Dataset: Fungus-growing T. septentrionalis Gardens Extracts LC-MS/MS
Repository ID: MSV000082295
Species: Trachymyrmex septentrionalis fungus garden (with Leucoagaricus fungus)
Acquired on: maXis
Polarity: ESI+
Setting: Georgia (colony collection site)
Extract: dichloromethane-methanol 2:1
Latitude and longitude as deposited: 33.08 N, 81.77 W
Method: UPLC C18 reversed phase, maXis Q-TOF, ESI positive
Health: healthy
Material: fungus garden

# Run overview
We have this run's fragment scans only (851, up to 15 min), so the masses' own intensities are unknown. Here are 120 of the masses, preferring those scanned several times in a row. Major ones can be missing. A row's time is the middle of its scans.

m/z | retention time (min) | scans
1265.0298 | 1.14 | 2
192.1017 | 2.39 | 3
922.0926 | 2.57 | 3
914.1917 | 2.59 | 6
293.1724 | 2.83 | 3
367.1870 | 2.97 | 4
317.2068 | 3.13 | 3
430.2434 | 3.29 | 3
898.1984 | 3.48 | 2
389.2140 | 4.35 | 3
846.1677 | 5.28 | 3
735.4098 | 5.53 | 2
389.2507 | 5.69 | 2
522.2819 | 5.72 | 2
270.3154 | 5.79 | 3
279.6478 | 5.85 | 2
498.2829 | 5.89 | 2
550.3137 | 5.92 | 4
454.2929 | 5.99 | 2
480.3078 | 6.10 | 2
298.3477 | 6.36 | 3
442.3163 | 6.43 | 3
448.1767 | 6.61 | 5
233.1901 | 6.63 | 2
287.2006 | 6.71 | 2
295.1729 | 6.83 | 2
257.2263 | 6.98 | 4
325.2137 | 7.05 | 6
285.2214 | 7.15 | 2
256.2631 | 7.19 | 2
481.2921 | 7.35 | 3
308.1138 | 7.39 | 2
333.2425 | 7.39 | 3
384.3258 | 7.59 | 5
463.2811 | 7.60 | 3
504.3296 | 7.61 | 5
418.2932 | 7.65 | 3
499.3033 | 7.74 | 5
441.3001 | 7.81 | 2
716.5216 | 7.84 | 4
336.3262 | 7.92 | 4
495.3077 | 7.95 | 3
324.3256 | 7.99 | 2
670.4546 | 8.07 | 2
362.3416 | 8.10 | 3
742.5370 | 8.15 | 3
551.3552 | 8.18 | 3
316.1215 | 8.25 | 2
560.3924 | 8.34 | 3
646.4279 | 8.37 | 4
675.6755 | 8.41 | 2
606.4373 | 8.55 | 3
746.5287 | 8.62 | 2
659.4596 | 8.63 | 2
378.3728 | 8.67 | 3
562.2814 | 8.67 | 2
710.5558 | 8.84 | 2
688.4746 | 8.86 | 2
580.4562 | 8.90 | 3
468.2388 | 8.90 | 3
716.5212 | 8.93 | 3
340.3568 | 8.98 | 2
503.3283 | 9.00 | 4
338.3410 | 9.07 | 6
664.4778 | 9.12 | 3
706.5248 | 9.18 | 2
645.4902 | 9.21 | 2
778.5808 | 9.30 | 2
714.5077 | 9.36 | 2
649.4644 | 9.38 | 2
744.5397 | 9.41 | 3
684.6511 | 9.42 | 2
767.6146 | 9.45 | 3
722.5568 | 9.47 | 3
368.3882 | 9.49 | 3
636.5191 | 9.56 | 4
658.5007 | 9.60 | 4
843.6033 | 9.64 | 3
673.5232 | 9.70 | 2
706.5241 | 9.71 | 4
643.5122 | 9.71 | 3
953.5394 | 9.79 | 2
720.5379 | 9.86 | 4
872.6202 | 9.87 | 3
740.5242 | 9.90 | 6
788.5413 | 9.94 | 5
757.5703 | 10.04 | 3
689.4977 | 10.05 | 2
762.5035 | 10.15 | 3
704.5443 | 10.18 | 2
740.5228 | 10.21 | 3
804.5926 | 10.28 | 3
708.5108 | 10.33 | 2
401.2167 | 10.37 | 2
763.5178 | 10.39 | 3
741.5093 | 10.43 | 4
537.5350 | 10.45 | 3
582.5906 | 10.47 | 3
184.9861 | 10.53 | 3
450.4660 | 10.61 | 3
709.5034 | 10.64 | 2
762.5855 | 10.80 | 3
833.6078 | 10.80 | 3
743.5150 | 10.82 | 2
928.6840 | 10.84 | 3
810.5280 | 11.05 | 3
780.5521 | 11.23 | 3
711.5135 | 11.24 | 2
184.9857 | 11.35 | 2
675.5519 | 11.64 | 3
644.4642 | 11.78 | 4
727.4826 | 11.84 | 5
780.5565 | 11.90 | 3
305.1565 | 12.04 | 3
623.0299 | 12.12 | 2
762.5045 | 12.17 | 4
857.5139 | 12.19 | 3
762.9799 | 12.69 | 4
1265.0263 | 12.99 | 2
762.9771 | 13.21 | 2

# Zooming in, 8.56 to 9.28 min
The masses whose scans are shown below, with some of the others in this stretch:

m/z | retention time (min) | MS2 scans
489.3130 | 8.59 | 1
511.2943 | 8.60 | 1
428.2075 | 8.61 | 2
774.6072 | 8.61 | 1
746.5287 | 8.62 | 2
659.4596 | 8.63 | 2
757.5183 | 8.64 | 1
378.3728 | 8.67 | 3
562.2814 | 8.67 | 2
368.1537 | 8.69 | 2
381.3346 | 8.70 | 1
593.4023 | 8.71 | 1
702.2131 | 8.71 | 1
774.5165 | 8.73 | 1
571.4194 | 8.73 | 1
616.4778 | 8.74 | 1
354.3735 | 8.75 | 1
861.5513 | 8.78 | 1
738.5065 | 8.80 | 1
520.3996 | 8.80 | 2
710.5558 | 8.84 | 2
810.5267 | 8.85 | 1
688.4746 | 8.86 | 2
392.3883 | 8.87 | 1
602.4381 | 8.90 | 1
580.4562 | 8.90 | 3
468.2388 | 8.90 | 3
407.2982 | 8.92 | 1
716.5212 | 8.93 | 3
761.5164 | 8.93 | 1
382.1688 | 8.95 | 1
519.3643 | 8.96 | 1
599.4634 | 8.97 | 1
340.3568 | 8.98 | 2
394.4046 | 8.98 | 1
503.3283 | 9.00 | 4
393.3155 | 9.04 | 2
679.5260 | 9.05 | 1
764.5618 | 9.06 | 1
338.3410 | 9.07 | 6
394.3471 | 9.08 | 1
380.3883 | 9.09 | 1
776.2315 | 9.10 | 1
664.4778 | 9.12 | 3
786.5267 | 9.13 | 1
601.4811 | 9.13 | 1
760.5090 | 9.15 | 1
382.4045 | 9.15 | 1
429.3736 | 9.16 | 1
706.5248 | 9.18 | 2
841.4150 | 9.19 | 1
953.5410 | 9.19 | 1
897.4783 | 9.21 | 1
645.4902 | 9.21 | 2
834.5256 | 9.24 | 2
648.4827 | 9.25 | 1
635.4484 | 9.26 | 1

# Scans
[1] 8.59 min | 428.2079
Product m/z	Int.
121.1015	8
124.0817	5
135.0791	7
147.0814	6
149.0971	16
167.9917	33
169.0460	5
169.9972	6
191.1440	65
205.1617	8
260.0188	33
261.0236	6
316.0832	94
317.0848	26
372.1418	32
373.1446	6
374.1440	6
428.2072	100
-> Fragments: 316.0832 C17H18NOS2+, 260.0188 C13H10NOS2+, 191.1440 C13H19O+, 149.0971 C10H13O+. Likely formula C25H33NOS2 ([M+H]+, ion C25H34NOS2+).

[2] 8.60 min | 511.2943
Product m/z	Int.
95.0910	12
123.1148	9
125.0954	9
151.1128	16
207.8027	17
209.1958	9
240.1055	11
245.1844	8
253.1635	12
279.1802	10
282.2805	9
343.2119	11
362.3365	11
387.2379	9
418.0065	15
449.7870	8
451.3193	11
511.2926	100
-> Ion formula C29H45NaO4P+; adduct and structure open. Another ion of the same compound would help confirm this.

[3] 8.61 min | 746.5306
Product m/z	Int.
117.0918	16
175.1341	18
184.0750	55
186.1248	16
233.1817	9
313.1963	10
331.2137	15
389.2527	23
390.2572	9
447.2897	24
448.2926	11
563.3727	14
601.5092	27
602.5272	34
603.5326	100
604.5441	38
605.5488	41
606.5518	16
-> Small ions: 117.0918 C6H13O2+. Tentative formulas, best first: C40H77NO9P+, score 0.35.

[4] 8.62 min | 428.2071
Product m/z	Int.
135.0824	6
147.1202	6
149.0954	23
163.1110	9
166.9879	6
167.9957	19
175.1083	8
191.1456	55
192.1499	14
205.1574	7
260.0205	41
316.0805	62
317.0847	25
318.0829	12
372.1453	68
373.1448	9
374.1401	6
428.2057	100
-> Fragment formulas: 372.1453 C21H26NOS2+, 316.0805 C17H18NOS2+, 260.0205 C13H10NOS2+, 191.1456 C10H23OS+. Likely formula C25H33NOS2 ([M+H]+, ion C25H34NOS2+).

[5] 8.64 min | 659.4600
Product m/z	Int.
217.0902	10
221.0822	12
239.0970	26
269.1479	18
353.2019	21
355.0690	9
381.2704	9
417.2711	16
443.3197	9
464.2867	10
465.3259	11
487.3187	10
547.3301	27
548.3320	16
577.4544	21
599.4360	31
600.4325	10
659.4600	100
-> Tentative composition C36H64N2NaO7+. The call may need more than this one scan.

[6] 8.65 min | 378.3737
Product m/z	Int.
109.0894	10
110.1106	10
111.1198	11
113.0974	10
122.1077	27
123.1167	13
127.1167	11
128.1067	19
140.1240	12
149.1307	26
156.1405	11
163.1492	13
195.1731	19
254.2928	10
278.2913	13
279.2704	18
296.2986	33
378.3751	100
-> Tentative composition C25H48NO+. A better scan would help confirm this.

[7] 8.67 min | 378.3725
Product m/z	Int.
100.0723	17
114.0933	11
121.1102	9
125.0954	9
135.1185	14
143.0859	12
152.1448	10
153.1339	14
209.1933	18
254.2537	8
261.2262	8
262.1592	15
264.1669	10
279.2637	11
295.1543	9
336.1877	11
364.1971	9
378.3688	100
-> Small ions: 152.1448 C10H18N+, 143.0859 C11H11+.

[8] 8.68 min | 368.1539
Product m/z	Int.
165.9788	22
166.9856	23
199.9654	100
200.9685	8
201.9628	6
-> Tentative composition C19H30NS3+. Much of the strong signal is not assigned to this ion.

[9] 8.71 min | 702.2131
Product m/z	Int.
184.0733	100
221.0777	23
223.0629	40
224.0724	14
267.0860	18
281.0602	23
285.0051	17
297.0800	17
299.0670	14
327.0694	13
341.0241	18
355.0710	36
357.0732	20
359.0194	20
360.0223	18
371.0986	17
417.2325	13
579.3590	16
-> Reads as siloxane background ion. A better scan would help confirm this.

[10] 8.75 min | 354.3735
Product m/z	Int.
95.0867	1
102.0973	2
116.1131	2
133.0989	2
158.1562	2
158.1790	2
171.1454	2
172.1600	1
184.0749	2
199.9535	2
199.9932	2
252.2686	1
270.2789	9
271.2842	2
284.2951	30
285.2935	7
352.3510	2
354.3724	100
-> Assigned product ions: 284.2951 C18H38NO+, 270.2789 C17H36NO+, 252.2686 C17H34N+, 95.0867 C7H11+. Likely formula C23H47NO ([M+H]+, ion C23H48NO+).

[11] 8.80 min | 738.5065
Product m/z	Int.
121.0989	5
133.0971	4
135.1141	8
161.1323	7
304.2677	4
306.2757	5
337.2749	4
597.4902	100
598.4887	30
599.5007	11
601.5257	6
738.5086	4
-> Level 3: PE 36:5 | C41H72NO8P | [M+H]+. Sum composition; the individual chains are not resolved.

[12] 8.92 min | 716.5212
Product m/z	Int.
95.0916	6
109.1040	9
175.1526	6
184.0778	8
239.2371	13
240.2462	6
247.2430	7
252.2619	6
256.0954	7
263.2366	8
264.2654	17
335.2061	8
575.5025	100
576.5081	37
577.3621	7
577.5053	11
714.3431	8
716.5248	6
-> Assigned product ions: 575.5025 C37H67O4+, 263.2366 C18H31O+, 239.2371 C16H31O+. Ion formula C39H75NO8P+; adduct and structure open.

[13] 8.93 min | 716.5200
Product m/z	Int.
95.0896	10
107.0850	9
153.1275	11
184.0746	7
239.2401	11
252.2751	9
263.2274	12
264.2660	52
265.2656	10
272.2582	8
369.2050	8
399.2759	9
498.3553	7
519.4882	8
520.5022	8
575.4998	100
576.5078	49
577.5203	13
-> Ion formula C39H75NO8P+; adduct and structure open.

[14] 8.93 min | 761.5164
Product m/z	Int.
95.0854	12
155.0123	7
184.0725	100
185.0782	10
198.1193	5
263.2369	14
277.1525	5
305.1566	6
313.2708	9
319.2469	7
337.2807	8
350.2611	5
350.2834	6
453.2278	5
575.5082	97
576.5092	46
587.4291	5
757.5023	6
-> A weak lead: PS 34:2, C40H74NO10P, [M+H]+. The selected precursor is its M+1 isotope peak.

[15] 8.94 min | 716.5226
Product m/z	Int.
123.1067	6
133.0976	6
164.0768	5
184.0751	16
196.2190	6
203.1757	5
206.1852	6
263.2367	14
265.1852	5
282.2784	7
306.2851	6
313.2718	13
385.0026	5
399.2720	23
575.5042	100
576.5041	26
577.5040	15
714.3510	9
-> Assigned ions: 575.5042 C37H67O4+, 263.2367 C18H31O+, 184.0751 C12H10NO+. Ion formula C39H75NO8P+; adduct and structure open. Likely class: Glycerophospholipids.

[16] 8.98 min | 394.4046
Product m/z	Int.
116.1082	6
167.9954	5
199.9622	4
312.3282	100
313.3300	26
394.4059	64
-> Likely formula C26H51NO ([M+H]+, ion C26H52NO+).
Candidates for C26H51NO [M+H]+, with the chance of each:
  CCCCCCCCCCCCCCCCCCCC(=O)NC1CCCCC1 (in silico) (0.12)
  other (0.88)

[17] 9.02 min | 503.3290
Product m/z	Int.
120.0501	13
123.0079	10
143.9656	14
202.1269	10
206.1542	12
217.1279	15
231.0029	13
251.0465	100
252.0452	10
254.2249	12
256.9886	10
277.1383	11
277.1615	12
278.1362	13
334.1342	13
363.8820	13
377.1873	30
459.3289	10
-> Tentative composition C30H48O4P+. A better scan would help confirm this.

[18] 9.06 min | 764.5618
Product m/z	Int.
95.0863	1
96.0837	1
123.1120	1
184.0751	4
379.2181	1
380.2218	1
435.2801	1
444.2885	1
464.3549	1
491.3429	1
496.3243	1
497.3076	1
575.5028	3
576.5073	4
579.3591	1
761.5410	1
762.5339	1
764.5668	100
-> [M+H]+ of PC O-36:6, C44H78NO7P (rule-based lipid annotation).

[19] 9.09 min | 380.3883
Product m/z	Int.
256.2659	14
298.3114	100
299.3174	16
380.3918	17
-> Ion formula C25H50NO+; adduct and structure open.

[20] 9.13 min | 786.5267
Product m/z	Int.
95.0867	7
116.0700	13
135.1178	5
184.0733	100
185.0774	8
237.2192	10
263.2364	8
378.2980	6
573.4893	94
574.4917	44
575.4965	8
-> Peaks explained: 573.4893 C37H65O4+, 184.0733 C5H15NO4P+. Likely the lipid PS 36:3 (C42H76NO10P, [M+H]+).

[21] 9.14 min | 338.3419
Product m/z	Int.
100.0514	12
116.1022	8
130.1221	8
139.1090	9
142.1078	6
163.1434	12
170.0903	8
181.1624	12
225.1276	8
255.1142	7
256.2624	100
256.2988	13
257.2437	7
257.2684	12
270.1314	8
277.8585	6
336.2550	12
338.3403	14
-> Fragments: 256.2988 C17H38N+, 256.2624 C16H34NO+. Ion formula C22H44NO+; adduct and structure open.

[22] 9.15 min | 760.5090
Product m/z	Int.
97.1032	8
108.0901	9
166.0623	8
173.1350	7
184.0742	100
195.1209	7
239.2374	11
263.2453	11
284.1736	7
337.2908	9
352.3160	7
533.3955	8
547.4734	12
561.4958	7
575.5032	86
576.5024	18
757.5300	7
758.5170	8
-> phosphatidylserine; PS 34:2; C40H74NO10P; [M+H]+. Only the total of carbons and double bonds is known.

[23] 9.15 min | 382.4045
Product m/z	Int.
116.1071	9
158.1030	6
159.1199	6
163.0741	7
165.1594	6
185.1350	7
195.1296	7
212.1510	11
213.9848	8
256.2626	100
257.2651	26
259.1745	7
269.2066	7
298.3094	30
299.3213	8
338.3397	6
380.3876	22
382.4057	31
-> Likely formula C25H51NO ([M+H]+, ion C25H52NO+).
Candidates for C25H51NO [M+H]+, with the chance of each:
  N-nonylhexadecanamide, CCCCCCCCCCCCCCCC(=O)NCCCCCCCCC (0.46)
  N-(7-methyloctyl)hexadecanamide, CCCCCCCCCCCCCCCC(=O)NCCCCCCC(C)C (0.04)
  other (0.50)

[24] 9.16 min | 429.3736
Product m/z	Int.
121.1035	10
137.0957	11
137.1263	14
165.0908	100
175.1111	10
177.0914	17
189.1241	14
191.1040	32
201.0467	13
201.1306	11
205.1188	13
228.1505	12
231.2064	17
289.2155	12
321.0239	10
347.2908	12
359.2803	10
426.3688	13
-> Assigned ions: 289.2155 C19H29O2+, 177.0914 C11H13O2+, 165.0908 C10H13O2+. Tentative composition C29H49O2+. Much of the strong signal is not assigned to this ion.

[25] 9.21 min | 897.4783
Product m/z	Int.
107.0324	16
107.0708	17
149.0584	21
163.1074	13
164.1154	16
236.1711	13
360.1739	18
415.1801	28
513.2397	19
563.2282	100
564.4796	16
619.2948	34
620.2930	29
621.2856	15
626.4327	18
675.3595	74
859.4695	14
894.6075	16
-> Small ions: 163.1074 C6H15N2O3+, 107.0708 C4H11O3+.

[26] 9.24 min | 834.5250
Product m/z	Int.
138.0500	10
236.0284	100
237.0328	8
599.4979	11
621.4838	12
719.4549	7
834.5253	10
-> Likely formula C44H78NO10P ([M+Na]+, ion C44H78NNaO10P+).

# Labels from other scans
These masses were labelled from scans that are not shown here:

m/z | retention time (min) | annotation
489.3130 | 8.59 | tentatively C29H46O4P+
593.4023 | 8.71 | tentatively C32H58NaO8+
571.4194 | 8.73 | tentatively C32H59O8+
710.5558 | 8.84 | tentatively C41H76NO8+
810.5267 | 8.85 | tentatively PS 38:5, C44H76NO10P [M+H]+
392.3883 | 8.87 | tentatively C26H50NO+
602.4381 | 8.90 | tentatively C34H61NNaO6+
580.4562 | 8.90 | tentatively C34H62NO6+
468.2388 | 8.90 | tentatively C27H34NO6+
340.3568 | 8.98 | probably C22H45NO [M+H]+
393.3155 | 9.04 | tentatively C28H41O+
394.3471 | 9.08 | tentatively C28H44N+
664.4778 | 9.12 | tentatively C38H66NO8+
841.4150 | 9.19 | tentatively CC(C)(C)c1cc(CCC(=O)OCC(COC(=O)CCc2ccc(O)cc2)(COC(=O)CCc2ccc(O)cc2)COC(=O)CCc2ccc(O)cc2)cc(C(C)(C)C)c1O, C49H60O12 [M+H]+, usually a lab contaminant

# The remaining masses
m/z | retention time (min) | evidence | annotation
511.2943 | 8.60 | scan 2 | probably C29H45NaO4P+
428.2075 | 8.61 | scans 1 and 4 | probably C25H33NOS2 [M+H]+
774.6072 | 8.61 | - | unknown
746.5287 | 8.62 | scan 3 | unknown
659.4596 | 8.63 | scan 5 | tentatively C36H64N2NaO7+
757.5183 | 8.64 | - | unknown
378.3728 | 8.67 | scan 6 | tentatively C25H48NO+
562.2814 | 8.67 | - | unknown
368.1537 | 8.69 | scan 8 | tentatively C19H30NS3+ (the spectrum may be mixed)
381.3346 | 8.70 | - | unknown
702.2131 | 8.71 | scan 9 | probably a siloxane background ion
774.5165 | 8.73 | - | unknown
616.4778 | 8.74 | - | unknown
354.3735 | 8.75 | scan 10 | probably C23H47NO [M+H]+
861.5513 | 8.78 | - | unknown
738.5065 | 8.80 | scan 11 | PE 36:5, C41H72NO8P [M+H]+
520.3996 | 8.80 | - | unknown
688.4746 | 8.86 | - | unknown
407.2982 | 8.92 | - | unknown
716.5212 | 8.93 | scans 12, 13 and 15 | C39H75NO8P+
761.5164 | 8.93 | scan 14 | perhaps an isotope peak of C40H75NO10P+
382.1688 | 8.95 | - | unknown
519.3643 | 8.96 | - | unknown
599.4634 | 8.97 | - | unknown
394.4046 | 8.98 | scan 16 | probably C26H51NO [M+H]+
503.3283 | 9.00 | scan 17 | tentatively C30H48O4P+
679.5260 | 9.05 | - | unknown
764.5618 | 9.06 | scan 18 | PC O-36:6, C44H78NO7P [M+H]+
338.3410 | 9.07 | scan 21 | C22H44NO+
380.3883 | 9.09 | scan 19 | C25H50NO+
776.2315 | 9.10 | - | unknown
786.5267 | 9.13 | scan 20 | likely PS 36:3, C42H76NO10P [M+H]+
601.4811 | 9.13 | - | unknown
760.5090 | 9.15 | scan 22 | PS 34:2, C40H74NO10P [M+H]+
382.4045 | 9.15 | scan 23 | probably C25H51NO [M+H]+
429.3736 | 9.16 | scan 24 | tentatively C29H49O2+ (the spectrum may be mixed)
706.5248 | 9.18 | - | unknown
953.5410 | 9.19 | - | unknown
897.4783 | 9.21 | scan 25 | unknown
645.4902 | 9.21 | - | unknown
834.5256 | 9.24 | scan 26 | probably C44H78NO10P [M+Na]+
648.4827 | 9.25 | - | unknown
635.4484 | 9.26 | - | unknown